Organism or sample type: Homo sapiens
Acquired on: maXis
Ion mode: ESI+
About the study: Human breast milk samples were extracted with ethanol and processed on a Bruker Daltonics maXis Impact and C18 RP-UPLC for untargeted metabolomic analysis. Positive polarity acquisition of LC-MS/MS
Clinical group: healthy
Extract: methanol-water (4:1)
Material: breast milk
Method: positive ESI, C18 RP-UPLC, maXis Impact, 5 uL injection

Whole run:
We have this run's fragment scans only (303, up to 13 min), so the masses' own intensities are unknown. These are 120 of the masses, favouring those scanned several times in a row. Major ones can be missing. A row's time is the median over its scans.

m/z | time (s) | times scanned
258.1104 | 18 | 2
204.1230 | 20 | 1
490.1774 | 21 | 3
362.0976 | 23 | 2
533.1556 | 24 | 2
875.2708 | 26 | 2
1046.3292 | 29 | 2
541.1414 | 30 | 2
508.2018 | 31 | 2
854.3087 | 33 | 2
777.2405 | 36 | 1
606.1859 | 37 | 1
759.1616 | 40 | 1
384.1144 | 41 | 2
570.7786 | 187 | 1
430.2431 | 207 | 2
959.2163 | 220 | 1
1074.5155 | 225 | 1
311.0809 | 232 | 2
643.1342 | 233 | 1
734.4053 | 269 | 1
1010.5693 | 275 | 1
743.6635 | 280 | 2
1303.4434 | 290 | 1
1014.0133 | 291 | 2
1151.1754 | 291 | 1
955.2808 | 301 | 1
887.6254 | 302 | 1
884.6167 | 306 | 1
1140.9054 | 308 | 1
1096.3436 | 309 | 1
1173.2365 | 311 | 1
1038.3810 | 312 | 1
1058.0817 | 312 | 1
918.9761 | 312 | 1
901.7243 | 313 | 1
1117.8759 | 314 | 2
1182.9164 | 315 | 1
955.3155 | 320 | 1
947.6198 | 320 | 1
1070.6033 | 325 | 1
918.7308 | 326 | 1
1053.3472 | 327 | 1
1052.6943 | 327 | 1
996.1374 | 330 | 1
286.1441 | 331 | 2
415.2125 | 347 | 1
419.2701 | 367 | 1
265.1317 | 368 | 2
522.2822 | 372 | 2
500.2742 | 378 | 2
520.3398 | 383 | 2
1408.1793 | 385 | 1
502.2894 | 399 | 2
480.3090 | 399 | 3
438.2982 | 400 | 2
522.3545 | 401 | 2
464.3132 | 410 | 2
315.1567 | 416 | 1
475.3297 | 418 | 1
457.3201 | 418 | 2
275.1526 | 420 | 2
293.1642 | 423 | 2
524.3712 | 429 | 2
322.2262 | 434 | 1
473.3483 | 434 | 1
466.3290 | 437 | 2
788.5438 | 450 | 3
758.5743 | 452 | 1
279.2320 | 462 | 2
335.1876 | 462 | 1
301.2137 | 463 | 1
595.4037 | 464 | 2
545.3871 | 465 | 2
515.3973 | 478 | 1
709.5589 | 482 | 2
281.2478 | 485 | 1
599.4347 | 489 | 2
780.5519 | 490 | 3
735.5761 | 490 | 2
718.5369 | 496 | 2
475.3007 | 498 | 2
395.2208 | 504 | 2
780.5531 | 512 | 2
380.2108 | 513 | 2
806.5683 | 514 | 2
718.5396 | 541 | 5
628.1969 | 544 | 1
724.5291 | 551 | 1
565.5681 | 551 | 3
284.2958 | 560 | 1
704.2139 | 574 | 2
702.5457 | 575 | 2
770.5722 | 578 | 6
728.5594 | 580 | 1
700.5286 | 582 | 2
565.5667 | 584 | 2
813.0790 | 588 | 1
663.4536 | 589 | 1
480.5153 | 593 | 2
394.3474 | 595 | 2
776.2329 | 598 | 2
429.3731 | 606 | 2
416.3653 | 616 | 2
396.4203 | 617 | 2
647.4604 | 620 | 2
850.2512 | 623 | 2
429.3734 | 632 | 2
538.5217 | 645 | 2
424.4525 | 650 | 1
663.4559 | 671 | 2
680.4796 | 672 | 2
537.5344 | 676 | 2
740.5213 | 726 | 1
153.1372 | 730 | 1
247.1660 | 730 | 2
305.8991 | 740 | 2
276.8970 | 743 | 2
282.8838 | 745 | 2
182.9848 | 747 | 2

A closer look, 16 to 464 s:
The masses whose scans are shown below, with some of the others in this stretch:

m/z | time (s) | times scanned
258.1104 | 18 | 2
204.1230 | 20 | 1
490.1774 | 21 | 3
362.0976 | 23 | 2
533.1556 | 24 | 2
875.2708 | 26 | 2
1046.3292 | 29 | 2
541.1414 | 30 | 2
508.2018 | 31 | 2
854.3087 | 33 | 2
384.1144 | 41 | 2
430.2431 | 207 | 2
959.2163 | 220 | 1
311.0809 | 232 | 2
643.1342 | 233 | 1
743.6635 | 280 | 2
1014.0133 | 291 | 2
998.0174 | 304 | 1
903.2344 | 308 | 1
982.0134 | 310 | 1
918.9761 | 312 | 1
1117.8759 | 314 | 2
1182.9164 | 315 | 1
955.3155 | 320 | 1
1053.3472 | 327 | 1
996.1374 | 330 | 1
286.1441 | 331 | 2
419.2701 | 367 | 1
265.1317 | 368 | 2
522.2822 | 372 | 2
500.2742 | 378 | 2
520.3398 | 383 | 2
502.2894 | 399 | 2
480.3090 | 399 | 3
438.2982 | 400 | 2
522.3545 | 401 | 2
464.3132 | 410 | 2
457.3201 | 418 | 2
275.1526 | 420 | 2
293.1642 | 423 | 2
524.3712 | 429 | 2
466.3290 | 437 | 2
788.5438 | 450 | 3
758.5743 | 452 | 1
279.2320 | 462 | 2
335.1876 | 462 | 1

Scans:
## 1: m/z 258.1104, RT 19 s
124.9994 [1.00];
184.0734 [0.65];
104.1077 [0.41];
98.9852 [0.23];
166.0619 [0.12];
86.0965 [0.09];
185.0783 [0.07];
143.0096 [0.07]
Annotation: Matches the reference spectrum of Glycero-3-phosphocholine. Formula C8H20NO6P, ion [M+H]+, structure C[N+](C)(C)CCOP(=O)([O-])OCC(O)CO. (Glycerophospholipids).
Peak formulas, by exact mass: 86.0965 C5H12N+; 98.9852 H4O4P+; 104.1077 C5H14NO+ choline; 124.9994 C2H6O4P+; 166.0619 C5H13NO3P+ (*P(=O)([O-])OCC[N+](C)(C)C); 184.0734 C5H15NO4P+ phosphocholine head group

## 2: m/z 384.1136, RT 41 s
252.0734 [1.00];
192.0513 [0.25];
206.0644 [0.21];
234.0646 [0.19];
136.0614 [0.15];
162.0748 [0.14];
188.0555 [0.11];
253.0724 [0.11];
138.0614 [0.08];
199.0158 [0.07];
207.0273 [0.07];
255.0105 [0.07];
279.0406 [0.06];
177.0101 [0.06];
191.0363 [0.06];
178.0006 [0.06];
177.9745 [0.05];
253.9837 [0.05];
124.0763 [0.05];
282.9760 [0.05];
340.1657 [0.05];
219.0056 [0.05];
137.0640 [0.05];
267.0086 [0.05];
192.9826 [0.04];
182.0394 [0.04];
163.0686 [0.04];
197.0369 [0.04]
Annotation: Tentative: S-N6-succinyladenosine (C14H17N5O8, [M+H]+), O=C(O)CC(Nc1ncnc2c1ncn2C1OC(CO)C(O)C1O)C(=O)O, or a close isomer. Compound class: Purine nucleosides.
Peak formulas, by exact mass: 188.0555 C7H10NO5+; 192.0513 C7H6N5O2+; 252.0734 C9H10N5O4+; 253.0724 C13H9N4O2+

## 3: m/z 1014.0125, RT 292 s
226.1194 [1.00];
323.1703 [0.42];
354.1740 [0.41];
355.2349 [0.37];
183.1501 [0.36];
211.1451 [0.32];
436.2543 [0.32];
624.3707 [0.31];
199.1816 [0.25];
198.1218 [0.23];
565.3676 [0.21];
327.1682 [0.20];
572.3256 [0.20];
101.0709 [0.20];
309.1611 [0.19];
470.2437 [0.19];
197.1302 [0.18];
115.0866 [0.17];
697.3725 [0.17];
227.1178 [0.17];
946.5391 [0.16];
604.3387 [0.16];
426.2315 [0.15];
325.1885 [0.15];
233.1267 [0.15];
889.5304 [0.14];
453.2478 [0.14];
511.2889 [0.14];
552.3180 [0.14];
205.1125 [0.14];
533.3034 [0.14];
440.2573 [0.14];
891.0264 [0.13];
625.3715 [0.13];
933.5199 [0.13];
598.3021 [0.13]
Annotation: Fragments with one fitting formula: 115.0866 C5H11N2O+, 101.0709 C4H9N2O+.

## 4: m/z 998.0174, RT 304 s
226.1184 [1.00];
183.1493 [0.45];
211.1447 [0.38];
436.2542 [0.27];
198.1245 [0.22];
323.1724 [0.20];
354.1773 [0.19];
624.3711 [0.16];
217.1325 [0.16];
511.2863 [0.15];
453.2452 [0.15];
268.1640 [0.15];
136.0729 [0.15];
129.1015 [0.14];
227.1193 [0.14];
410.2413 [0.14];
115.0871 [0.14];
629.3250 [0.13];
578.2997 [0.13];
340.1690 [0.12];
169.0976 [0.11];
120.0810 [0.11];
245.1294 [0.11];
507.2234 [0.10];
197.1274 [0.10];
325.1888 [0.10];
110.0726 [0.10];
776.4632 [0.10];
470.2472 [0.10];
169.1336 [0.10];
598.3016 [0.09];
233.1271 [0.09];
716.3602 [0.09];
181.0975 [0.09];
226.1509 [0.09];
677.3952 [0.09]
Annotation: Fragments with one fitting formula: 169.1336 C9H17N2O+, 169.0976 C8H13N2O2+, 120.0810 C8H10N+, 115.0871 C5H11N2O+.

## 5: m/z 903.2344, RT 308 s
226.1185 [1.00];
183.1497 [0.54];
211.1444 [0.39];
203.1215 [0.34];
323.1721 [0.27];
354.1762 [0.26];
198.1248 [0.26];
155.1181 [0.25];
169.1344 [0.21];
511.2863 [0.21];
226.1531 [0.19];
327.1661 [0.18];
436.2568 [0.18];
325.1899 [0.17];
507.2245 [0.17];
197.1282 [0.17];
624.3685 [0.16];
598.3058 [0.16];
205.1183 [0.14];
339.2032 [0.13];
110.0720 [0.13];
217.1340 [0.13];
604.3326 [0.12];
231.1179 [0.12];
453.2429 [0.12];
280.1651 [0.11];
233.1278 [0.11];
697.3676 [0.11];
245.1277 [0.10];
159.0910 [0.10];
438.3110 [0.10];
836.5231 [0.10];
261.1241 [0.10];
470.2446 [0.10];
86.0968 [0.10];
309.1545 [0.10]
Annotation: Fragments with one fitting formula: 159.0910 C10H11N2+, 155.1181 C8H15N2O+, 86.0968 C5H12N+.

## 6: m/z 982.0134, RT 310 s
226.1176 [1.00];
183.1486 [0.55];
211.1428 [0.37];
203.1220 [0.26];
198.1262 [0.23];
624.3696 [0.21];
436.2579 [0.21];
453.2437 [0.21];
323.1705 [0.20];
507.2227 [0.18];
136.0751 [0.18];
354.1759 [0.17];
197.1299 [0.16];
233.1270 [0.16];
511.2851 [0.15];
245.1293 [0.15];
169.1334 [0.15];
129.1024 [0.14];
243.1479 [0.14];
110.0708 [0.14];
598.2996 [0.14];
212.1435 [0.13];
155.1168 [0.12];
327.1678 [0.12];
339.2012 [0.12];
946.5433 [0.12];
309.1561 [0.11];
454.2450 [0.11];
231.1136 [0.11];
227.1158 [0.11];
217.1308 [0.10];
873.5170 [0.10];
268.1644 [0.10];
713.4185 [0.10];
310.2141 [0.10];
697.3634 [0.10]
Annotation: Fragments with one fitting formula: 169.1334 C9H17N2O+, 129.1024 C6H13N2O+, 110.0708 C5H8N3+.

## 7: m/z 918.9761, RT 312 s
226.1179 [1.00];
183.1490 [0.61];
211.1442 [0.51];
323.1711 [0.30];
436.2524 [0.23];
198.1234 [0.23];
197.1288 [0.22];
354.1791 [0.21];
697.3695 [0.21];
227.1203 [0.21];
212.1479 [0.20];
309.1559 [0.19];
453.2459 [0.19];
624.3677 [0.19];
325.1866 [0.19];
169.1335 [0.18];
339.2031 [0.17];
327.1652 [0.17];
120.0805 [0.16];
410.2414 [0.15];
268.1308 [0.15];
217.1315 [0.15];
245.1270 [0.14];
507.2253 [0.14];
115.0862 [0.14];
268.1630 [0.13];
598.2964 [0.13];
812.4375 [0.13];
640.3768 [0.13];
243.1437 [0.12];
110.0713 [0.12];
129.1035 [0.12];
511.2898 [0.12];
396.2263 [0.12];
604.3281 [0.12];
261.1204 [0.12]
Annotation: Fragments with one fitting formula: 169.1335 C9H17N2O+, 120.0805 C8H10N+, 115.0862 C5H11N2O+, 110.0713 C5H8N3+. Possible markers: 120.0805 (phenylalanine immonium).

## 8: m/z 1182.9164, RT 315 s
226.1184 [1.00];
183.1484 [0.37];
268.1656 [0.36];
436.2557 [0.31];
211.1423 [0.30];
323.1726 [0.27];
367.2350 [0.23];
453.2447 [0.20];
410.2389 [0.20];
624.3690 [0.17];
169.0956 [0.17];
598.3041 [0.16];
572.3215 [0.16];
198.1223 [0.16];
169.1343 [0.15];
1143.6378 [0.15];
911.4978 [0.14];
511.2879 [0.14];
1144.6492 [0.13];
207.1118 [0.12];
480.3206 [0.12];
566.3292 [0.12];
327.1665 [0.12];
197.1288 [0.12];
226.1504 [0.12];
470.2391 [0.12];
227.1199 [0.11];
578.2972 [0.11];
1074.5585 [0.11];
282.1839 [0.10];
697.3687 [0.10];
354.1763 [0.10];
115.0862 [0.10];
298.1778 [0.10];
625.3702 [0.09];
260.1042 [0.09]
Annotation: Fragments with one fitting formula: 169.1343 C9H17N2O+, 115.0862 C5H11N2O+.

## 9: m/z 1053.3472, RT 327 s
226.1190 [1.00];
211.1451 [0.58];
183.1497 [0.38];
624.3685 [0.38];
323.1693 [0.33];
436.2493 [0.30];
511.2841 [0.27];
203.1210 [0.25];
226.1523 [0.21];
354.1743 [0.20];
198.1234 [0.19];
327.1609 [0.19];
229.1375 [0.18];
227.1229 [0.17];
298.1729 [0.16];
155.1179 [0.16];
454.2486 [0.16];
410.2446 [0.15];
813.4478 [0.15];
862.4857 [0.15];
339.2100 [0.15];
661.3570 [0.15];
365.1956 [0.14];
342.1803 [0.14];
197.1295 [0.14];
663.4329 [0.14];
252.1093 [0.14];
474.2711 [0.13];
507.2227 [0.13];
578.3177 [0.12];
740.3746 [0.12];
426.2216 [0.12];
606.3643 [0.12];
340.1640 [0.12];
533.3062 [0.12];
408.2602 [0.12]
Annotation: Fragments with one fitting formula: 155.1179 C8H15N2O+.

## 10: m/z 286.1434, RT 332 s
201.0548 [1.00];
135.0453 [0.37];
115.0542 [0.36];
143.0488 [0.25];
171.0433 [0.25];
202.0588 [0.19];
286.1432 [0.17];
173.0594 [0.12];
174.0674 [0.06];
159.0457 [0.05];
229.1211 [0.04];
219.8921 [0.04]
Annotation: Composition C17H20NO3+; not identified further. Class: Benzodioxoles.
Peak formulas, by exact mass: 115.0542 C9H7+; 143.0488 C10H7O+; 171.0433 C11H7O2+; 173.0594 C11H9O2+; 201.0548 C12H9O3+ loss of C5H11N; 286.1432 C17H20NO3+ precursor

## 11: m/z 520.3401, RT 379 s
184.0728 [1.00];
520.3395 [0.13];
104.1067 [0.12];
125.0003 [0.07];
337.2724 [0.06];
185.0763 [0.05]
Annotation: lysophosphatidylcholine; LPC 18:2; C26H50NO7P; [M+H]+. The chain is known only by its carbons and double bonds.
Peak formulas, by exact mass: 104.1067 C5H14NO+; 125.0003 C2H6O4P+; 184.0728 C5H15NO4P+; 337.2724 C21H37O3+; 520.3395 C26H51NO7P+ precursor

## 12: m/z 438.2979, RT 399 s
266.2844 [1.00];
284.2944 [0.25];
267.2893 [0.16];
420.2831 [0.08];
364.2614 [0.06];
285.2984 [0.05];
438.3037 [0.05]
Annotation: C21H45NO6P+; most likely C21H44NO6P as [M+H]+. No structure assigned. Class: Glycerophospholipids.
Peak formulas, by exact mass: 266.2844 C18H36N+; 284.2944 C18H38NO+; 364.2614 C18H39NO4P+ loss of C3H6O2

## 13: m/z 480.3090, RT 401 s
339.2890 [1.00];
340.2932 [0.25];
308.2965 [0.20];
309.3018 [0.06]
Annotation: LPE 18:1, C23H46NO7P, [M+H]+; lysophosphatidylethanolamine by its class-specific fragments.
Peak formulas, by exact mass: 339.2890 C21H39O3+

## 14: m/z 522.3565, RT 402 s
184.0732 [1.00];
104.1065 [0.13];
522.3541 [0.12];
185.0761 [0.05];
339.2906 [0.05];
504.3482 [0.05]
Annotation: Level 3: LPC 18:1 | C26H52NO7P | [M+H]+.
Peak formulas, by exact mass: 104.1065 C5H14NO+; 184.0732 C5H15NO4P+; 339.2906 C21H39O3+; 522.3541 C26H53NO7P+ precursor

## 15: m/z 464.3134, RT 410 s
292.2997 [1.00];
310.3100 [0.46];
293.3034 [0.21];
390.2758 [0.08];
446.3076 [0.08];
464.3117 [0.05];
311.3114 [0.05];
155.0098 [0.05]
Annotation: C23H47NO6P+; most likely C23H46NO6P as [M+H]+. No structure assigned. Class: Glycerophospholipids.
Peak formulas, by exact mass: 155.0098 C3H8O5P+; 292.2997 C20H38N+; 310.3100 C20H40NO+; 390.2758 C20H41NO4P+ loss of C3H6O2; 464.3117 C23H47NO6P+ precursor
Ranked candidates for C23H46NO6P [M+H]+: CCCCCC=CCC=CCCCCCCCCNCCOP(=O)(O)OCC(O)CO (in silico) (0.14); other (0.86)

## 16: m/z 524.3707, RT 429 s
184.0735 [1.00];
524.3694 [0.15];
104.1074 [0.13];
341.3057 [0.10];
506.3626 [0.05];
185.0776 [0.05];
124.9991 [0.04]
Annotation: Lipid: LPC 18:0 (C26H54NO7P, [M+H]+). The spectrum gives chain length, not branching or attachment site.
Peak formulas, by exact mass: 104.1074 C5H14NO+; 124.9991 C2H6O4P+; 184.0735 C5H15NO4P+; 341.3057 C21H41O3+; 506.3626 C26H53NO6P+ loss of H2O; 524.3694 C26H55NO7P+ precursor

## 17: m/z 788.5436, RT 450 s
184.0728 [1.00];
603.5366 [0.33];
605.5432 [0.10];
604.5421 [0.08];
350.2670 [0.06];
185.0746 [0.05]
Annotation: PS 36:2, C42H78NO10P, [M+H]+; phosphatidylserine by its class-specific fragments. Only the total of carbons and double bonds is known.
Peak formulas, by exact mass: 603.5366 C39H71O4+

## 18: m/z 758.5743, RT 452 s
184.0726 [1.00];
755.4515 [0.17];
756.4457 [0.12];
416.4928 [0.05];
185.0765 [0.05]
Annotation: [M+H]+ of PC 34:2, C42H80NO8P (rule-based lipid annotation).
Peak formulas, by exact mass: 184.0726 C5H15NO4P+

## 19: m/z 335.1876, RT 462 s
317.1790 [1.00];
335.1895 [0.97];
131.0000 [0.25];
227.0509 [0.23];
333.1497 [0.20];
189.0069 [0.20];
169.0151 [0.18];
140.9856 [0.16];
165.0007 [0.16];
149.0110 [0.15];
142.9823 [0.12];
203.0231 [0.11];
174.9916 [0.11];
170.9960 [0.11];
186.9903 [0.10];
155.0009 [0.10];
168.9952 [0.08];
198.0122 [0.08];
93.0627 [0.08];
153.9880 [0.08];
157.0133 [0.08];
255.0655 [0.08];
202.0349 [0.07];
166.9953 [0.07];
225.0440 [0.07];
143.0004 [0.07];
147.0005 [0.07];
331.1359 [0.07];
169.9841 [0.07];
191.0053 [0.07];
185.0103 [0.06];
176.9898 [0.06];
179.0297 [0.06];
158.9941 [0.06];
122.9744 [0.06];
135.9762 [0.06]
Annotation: Not annotated.

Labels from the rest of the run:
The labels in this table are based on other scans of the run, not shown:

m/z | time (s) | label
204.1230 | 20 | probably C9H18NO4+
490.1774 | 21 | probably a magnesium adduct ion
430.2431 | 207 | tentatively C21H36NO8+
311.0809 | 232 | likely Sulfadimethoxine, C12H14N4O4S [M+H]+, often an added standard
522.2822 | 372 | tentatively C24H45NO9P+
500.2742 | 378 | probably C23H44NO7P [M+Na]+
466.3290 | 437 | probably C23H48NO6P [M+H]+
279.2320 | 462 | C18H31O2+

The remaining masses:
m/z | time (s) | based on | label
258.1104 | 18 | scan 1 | putatively Glycero-3-phosphocholine, C8H20NO6P [M+H]+
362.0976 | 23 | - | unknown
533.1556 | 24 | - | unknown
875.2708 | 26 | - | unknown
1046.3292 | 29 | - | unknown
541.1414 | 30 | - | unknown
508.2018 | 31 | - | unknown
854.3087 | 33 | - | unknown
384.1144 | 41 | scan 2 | tentatively S-N6-succinyladenosine or an isomer, C14H17N5O8 [M+H]+
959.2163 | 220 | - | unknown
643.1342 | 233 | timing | probably [2M+Na]+ of the molecule that gives 311.0809 (likely Sulfadimethoxine), often an added standard
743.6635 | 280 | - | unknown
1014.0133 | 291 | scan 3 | unknown
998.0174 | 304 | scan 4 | unknown
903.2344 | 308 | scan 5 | unknown
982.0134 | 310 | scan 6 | unknown
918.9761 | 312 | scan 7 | unknown
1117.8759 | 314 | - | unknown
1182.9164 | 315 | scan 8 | unknown
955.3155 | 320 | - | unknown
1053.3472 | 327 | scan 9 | unknown
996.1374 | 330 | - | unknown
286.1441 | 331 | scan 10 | C17H20NO3+
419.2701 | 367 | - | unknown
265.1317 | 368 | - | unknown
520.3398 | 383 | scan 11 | LPC 18:2, C26H50NO7P [M+H]+
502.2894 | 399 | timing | probably [M+Na]+ of the molecule that gives 480.3090 (LPE 18:1)
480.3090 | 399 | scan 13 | LPE 18:1, C23H46NO7P [M+H]+
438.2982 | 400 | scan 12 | probably C21H44NO6P [M+H]+
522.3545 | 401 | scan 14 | LPC 18:1, C26H52NO7P [M+H]+
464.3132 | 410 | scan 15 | probably C23H46NO6P [M+H]+
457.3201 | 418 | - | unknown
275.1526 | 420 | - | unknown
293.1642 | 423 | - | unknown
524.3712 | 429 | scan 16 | LPC 18:0, C26H54NO7P [M+H]+
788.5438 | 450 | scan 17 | PS 36:2, C42H78NO10P [M+H]+
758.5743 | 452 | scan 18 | PC 34:2, C42H80NO8P [M+H]+
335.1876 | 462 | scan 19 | unknown

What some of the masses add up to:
- At 232 s, 2 masses probably come from one molecule, likely Sulfadimethoxine (C12H14N4O4S), often an added standard: 311.0809 [M+H]+ and 643.1342 [2M+Na]+.
- At 399 s, 2 masses probably come from one molecule, LPE 18:1 (C23H46NO7P): 480.3090 [M+H]+ and 502.2894 [M+Na]+.